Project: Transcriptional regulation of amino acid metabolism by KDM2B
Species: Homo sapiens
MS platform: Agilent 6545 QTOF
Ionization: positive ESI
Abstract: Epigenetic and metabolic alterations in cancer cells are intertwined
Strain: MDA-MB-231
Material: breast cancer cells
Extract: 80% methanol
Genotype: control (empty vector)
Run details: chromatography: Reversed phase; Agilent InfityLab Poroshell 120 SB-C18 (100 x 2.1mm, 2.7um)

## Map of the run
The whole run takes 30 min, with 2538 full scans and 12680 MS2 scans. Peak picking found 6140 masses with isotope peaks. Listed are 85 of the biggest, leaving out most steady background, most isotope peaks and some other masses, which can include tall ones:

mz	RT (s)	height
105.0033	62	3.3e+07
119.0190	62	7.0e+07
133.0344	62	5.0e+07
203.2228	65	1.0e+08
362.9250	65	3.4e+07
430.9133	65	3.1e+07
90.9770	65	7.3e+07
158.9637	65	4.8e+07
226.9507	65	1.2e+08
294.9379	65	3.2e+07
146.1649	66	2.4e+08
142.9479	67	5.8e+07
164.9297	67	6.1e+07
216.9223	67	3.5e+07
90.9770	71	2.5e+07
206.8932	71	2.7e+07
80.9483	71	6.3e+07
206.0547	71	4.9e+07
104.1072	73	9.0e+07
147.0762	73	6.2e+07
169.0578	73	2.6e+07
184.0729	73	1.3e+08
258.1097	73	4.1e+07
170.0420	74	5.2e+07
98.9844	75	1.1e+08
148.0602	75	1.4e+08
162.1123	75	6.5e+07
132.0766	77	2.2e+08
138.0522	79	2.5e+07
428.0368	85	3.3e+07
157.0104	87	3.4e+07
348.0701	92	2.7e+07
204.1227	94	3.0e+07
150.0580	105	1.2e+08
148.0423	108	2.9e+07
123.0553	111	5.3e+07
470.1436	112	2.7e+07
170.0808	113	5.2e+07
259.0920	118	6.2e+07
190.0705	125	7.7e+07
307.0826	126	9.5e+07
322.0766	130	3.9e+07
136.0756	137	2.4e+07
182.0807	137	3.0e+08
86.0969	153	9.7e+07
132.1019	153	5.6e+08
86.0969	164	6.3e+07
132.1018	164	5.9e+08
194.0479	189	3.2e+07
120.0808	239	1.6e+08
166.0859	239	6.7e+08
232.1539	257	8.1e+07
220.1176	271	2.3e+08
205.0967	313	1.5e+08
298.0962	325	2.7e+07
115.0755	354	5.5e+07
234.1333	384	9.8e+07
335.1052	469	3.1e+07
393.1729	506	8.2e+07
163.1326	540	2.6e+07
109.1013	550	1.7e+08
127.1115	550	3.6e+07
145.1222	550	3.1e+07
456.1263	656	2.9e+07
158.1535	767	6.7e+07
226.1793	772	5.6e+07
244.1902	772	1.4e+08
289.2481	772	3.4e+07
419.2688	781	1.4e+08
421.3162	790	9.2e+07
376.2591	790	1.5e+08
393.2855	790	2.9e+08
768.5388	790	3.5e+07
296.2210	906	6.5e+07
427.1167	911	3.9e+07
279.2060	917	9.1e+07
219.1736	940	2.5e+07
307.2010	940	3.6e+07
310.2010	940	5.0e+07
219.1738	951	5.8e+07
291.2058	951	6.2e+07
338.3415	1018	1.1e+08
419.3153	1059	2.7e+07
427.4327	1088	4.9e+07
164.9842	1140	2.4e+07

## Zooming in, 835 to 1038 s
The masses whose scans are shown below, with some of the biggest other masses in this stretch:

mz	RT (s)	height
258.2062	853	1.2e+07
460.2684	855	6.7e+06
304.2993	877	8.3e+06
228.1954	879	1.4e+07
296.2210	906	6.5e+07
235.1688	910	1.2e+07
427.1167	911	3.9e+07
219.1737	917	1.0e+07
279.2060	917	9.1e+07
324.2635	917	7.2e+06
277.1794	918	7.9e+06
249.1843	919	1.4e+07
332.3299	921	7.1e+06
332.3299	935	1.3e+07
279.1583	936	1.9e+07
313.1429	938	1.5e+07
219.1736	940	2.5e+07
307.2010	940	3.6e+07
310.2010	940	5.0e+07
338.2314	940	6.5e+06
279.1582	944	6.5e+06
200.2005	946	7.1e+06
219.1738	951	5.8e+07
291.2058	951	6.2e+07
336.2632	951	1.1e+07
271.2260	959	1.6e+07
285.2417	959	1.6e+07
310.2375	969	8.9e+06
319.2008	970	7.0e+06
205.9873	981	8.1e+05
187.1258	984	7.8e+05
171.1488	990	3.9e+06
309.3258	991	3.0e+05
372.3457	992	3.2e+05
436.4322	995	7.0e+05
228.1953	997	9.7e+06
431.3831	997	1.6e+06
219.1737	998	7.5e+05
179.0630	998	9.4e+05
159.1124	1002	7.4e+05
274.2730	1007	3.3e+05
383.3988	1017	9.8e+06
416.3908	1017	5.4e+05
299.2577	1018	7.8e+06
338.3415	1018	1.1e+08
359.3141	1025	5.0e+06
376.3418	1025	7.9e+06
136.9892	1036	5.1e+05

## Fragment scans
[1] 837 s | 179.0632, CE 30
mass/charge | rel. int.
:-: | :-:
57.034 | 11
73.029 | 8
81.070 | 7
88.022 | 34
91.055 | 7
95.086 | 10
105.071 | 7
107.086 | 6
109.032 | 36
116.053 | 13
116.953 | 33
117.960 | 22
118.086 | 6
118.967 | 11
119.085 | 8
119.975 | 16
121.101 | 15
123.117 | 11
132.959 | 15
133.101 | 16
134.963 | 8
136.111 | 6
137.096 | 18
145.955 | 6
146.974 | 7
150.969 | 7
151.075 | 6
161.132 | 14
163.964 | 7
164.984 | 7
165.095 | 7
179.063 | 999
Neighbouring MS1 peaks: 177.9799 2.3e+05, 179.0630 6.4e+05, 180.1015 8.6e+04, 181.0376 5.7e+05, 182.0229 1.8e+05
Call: Fragments with one fitting formula: 105.071 C8H9+.

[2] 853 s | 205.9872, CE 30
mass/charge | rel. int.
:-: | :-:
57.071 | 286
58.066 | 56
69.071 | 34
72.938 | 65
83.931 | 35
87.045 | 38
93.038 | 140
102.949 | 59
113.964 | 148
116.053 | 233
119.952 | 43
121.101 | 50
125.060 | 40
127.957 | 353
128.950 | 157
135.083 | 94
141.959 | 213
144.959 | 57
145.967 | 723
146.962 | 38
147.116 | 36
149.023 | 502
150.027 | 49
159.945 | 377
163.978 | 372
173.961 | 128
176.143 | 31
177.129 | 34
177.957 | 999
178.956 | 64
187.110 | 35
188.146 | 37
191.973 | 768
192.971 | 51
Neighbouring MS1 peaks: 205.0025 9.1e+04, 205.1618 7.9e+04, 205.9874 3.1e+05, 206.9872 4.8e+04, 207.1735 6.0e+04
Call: Reads as inorganic or metal-containing ion.

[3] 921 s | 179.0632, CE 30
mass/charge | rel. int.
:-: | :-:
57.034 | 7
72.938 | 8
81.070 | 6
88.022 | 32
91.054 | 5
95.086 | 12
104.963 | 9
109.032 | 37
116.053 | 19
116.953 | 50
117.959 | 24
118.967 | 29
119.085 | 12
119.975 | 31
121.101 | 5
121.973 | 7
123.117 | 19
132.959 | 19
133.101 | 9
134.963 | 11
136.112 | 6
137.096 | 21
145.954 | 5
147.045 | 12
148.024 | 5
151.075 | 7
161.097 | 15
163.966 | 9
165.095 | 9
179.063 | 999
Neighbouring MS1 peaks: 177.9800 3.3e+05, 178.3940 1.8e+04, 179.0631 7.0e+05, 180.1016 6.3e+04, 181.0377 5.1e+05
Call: Fragments with one fitting formula: 91.054 C7H7+.

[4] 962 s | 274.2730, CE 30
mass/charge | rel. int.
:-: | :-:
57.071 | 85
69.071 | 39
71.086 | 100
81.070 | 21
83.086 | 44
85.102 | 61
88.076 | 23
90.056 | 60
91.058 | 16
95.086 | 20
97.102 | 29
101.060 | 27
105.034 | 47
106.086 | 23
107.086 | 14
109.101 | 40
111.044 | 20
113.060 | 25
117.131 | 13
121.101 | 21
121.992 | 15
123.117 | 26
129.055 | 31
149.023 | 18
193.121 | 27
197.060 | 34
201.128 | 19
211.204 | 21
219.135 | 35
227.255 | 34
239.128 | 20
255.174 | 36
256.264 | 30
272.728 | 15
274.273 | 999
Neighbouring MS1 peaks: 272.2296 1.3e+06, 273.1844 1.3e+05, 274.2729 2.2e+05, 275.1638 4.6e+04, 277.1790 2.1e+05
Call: Neutral losses: H2O to 256.264. Fragments with one fitting formula: 90.056 C3H8NO2+, 88.076 C4H10NO+, 85.102 C6H13+.

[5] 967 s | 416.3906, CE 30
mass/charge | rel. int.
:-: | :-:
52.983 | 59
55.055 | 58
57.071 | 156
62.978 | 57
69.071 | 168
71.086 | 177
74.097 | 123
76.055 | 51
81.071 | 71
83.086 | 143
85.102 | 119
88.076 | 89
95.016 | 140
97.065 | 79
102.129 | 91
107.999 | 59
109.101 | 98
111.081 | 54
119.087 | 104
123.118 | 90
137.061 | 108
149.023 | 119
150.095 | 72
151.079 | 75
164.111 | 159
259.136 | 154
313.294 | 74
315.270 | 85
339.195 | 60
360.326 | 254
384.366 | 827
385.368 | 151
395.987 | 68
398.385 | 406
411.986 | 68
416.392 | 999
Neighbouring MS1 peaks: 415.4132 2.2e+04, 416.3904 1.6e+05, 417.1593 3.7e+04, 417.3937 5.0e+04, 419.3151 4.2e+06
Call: Neutral losses: CH4O to 384.366. Fragments with one fitting formula: 109.101 C8H13+, 88.076 C4H10NO+, 85.102 C6H13+, 83.086 C6H11+, 74.097 C4H12N+.

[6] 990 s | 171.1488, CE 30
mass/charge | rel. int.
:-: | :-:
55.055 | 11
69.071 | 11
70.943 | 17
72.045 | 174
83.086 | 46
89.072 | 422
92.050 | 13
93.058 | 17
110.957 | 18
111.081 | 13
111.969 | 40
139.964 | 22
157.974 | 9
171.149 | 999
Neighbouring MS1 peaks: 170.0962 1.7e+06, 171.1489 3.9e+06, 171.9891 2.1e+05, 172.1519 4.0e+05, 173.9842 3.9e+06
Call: Assigned product ions: 89.072 C3H9N2O+, 83.086 C6H11+, 72.045 C3H6NO+. [M+H]+ of C9H18N2O; best candidate, uncertain: 3-Cyclohexyl-1,1-dimethylurea, CN(C)C(=O)NC1CCCCC1.
Possible structures for C9H18N2O [M+H]+ (probability):
3-Cyclohexyl-1,1-dimethylurea, CN(C)C(=O)NC1CCCCC1 65%
not listed 35%

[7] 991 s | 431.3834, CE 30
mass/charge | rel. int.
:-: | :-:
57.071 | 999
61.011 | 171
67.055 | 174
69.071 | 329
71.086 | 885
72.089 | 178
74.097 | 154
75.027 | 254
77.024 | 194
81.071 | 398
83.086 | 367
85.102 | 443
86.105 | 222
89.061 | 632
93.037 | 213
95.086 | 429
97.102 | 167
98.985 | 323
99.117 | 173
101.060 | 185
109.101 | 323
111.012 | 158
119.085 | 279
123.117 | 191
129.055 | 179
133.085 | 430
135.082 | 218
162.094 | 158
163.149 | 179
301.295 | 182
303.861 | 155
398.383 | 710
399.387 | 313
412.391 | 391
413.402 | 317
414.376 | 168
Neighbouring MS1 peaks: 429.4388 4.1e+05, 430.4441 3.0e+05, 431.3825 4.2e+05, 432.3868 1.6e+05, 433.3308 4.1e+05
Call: Best ion formula, uncertain: C24H51N2O4+. This spectrum alone may not be enough to confirm it.

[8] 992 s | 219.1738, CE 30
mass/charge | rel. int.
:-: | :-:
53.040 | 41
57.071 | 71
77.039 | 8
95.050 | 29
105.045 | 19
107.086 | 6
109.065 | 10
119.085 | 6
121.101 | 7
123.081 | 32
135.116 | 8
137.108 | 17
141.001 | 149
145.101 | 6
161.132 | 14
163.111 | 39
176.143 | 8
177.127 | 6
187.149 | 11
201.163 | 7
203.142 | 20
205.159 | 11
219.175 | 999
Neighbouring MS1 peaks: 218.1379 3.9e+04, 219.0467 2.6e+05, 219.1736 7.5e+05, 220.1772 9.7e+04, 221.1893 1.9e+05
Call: Neutral losses: C4H8 to 163.111. Assigned ions: 123.081 C8H11O+, 57.071 C4H9+, 53.040 C4H5+. Best ion formula, uncertain: C15H23O+.

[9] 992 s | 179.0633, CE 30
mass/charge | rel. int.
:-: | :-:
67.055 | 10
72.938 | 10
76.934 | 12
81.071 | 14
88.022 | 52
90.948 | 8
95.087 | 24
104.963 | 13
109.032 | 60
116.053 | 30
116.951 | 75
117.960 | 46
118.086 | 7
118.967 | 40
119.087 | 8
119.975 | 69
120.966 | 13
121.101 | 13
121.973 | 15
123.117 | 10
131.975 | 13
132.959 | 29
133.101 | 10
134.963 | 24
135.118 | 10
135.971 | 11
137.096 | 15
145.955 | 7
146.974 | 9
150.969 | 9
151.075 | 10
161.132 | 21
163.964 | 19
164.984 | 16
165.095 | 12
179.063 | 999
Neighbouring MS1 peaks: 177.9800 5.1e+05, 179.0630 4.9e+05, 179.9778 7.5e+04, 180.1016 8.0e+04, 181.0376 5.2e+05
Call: Not annotated.

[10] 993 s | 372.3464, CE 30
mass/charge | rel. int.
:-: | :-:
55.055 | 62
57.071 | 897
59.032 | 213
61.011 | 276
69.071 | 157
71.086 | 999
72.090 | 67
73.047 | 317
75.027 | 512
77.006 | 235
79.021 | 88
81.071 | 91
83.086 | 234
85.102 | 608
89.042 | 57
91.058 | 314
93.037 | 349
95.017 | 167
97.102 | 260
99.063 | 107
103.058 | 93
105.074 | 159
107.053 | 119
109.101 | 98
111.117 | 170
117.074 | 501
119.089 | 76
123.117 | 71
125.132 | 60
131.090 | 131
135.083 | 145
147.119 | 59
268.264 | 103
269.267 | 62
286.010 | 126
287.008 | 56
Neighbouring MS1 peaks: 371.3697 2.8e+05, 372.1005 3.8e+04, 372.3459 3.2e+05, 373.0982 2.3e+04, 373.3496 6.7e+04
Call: Best ion formula, uncertain: C22H46NO3+. This spectrum alone may not be enough to confirm it. Much of the strong signal is not assigned to this ion.

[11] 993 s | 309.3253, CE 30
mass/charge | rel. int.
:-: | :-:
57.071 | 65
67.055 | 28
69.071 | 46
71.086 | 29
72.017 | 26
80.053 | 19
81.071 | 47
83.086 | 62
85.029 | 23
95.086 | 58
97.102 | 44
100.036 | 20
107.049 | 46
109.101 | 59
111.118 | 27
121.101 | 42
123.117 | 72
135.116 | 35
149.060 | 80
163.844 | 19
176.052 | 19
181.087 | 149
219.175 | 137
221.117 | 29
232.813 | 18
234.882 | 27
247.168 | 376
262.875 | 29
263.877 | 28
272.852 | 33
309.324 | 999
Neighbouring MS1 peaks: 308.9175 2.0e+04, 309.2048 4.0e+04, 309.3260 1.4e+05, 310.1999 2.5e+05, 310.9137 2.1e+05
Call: Fragments with one fitting formula: 109.101 C8H13+, 107.049 C7H7O+, 97.102 C7H13+, 95.086 C7H11+, 83.086 C6H11+.

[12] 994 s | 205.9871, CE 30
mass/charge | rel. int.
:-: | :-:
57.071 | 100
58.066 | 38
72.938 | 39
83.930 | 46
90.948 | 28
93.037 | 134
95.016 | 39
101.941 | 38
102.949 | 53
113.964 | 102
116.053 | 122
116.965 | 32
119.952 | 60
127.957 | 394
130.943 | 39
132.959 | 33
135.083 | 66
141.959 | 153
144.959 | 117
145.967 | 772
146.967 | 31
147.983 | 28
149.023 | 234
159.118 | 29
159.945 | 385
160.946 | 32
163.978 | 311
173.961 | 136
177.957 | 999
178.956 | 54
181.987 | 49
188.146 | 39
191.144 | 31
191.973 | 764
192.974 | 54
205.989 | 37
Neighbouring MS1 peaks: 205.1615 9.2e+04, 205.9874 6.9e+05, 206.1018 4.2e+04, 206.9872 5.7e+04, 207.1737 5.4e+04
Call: Reads as inorganic or metal-containing ion.

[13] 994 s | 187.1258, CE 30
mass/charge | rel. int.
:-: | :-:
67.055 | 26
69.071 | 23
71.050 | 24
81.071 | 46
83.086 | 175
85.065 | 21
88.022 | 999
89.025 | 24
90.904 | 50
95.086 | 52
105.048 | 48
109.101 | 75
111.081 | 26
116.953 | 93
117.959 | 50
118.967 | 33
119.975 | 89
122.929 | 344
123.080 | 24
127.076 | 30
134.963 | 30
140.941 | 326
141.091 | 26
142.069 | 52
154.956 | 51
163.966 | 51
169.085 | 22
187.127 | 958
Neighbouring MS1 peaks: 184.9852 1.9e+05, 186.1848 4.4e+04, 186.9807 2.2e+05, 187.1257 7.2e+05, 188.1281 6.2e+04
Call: Assigned product ions: 142.069 C7H12NS+, 109.101 C8H13+, 105.048 C3H9N2S+, 95.086 C7H11+, 88.022 C3H6NS+, 83.086 C6H11+. [M+H]+ of C9H18N2S; best candidate, uncertain: 3-cyclohexyl-1,1-dimethylthiourea, CN(C)C(=S)NC1CCCCC1.
Possible structures for C9H18N2S [M+H]+ (probability):
3-cyclohexyl-1,1-dimethylthiourea, CN(C)C(=S)NC1CCCCC1 62%
not listed 38%

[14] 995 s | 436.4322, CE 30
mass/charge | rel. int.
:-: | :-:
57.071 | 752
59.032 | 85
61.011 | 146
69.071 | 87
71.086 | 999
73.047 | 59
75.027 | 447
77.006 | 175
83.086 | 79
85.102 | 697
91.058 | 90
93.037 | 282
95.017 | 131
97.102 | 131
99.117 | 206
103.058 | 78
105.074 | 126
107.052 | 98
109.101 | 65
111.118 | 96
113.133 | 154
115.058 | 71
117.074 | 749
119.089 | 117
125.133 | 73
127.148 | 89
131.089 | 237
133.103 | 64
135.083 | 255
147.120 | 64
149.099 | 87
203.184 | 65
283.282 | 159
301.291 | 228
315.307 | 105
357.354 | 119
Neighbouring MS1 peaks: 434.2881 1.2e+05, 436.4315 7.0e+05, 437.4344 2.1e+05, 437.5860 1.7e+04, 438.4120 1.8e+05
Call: Fragments with one fitting formula: 113.133 C8H17+, 99.117 C7H15+, 97.102 C7H13+, 85.102 C6H13+, 71.086 C5H11+.

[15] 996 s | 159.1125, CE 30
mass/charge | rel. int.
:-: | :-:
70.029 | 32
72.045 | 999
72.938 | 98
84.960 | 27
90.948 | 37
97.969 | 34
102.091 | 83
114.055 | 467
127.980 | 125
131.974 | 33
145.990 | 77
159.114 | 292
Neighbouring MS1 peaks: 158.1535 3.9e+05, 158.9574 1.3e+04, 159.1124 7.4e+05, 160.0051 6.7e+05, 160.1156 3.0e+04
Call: Neutral losses: C2H7N to 114.055. Assigned ions: 114.055 C5H8NO2+, 72.045 C3H6NO+. [M+H]+ of C7H14N2O2; best candidate, uncertain: N,N-dimethylmorpholine-4-carboxamide, CN(C)C(=O)N1CCOCC1.
Possible structures for C7H14N2O2 [M+H]+ (probability):
N,N-dimethylmorpholine-4-carboxamide, CN(C)C(=O)N1CCOCC1 55%
not listed 45%

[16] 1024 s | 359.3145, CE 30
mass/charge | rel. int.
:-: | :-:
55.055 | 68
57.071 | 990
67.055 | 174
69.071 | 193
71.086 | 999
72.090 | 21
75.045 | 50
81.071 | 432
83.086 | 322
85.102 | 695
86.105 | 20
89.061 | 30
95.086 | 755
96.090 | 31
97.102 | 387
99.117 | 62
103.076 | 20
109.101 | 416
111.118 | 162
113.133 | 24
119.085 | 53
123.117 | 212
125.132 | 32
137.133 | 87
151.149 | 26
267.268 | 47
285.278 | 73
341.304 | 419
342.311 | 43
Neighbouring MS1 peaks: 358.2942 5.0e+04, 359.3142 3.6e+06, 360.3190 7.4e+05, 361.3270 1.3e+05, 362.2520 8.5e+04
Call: Fragment formulas: 95.086 C7H11+, 71.086 C5H11+, 57.071 C4H9+. Likely the lipid MG 18:0 (C21H42O4, [M+H]+).

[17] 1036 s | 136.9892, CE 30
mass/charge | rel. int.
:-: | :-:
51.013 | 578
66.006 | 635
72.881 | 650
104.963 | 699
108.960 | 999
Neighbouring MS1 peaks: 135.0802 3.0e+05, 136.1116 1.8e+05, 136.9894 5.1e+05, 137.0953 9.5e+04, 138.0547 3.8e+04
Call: Reads as inorganic or metal-containing ion.

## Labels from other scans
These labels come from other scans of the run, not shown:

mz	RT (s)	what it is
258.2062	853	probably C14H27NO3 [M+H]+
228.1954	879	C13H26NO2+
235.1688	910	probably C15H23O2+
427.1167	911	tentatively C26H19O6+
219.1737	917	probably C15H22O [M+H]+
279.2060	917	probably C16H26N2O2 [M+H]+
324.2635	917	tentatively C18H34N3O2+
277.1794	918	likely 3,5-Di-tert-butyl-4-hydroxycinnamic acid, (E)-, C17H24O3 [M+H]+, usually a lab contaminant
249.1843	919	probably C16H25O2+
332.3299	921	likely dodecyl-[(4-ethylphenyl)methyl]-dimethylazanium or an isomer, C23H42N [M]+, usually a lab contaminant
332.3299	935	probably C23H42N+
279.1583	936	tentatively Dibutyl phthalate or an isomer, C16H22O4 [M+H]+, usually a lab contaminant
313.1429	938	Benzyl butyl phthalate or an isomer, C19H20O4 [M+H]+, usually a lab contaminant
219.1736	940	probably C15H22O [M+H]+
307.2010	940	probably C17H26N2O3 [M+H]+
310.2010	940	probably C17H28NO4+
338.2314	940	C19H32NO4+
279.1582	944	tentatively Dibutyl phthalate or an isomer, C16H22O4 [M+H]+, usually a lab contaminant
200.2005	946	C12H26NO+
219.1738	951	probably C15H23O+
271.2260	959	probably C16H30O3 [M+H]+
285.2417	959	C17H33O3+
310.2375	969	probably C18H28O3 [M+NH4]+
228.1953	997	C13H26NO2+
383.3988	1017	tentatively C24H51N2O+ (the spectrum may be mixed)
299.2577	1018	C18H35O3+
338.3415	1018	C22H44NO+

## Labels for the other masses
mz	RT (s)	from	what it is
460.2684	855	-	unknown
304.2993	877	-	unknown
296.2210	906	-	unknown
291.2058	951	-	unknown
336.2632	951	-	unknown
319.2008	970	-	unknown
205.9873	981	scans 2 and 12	probably an inorganic or metal-containing ion
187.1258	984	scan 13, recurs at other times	tentatively 3-cyclohexyl-1,1-dimethylthiourea, C9H18N2S [M+H]+ (perhaps background, or a peak's tail)
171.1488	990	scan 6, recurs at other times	tentatively 3-Cyclohexyl-1,1-dimethylurea, C9H18N2O [M+H]+ (perhaps background, or a peak's tail)
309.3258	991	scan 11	unknown
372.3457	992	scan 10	tentatively C22H46NO3+ (the spectrum may be mixed)
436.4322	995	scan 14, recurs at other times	unknown (perhaps background, or a peak's tail)
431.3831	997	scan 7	tentatively C24H51N2O4+
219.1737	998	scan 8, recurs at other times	tentatively C15H23O+ (perhaps background, or a peak's tail)
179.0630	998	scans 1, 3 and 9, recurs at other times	unknown (perhaps background, or a peak's tail)
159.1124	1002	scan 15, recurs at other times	tentatively N,N-dimethylmorpholine-4-carboxamide, C7H14N2O2 [M+H]+ (perhaps background, or a peak's tail)
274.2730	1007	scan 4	unknown
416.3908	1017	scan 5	unknown
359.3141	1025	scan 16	likely MG 18:0, C21H42O4 [M+H]+
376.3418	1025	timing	probably [M+NH4]+ of the molecule that gives 359.3141 (likely MG 18:0)
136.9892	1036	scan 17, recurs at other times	probably an inorganic or metal-containing ion (perhaps background, or a peak's tail)

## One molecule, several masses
- At 1025 s, 2 masses probably come from one molecule, likely MG 18:0 (C21H42O4): 359.3141 [M+H]+ and 376.3418 [M+NH4]+.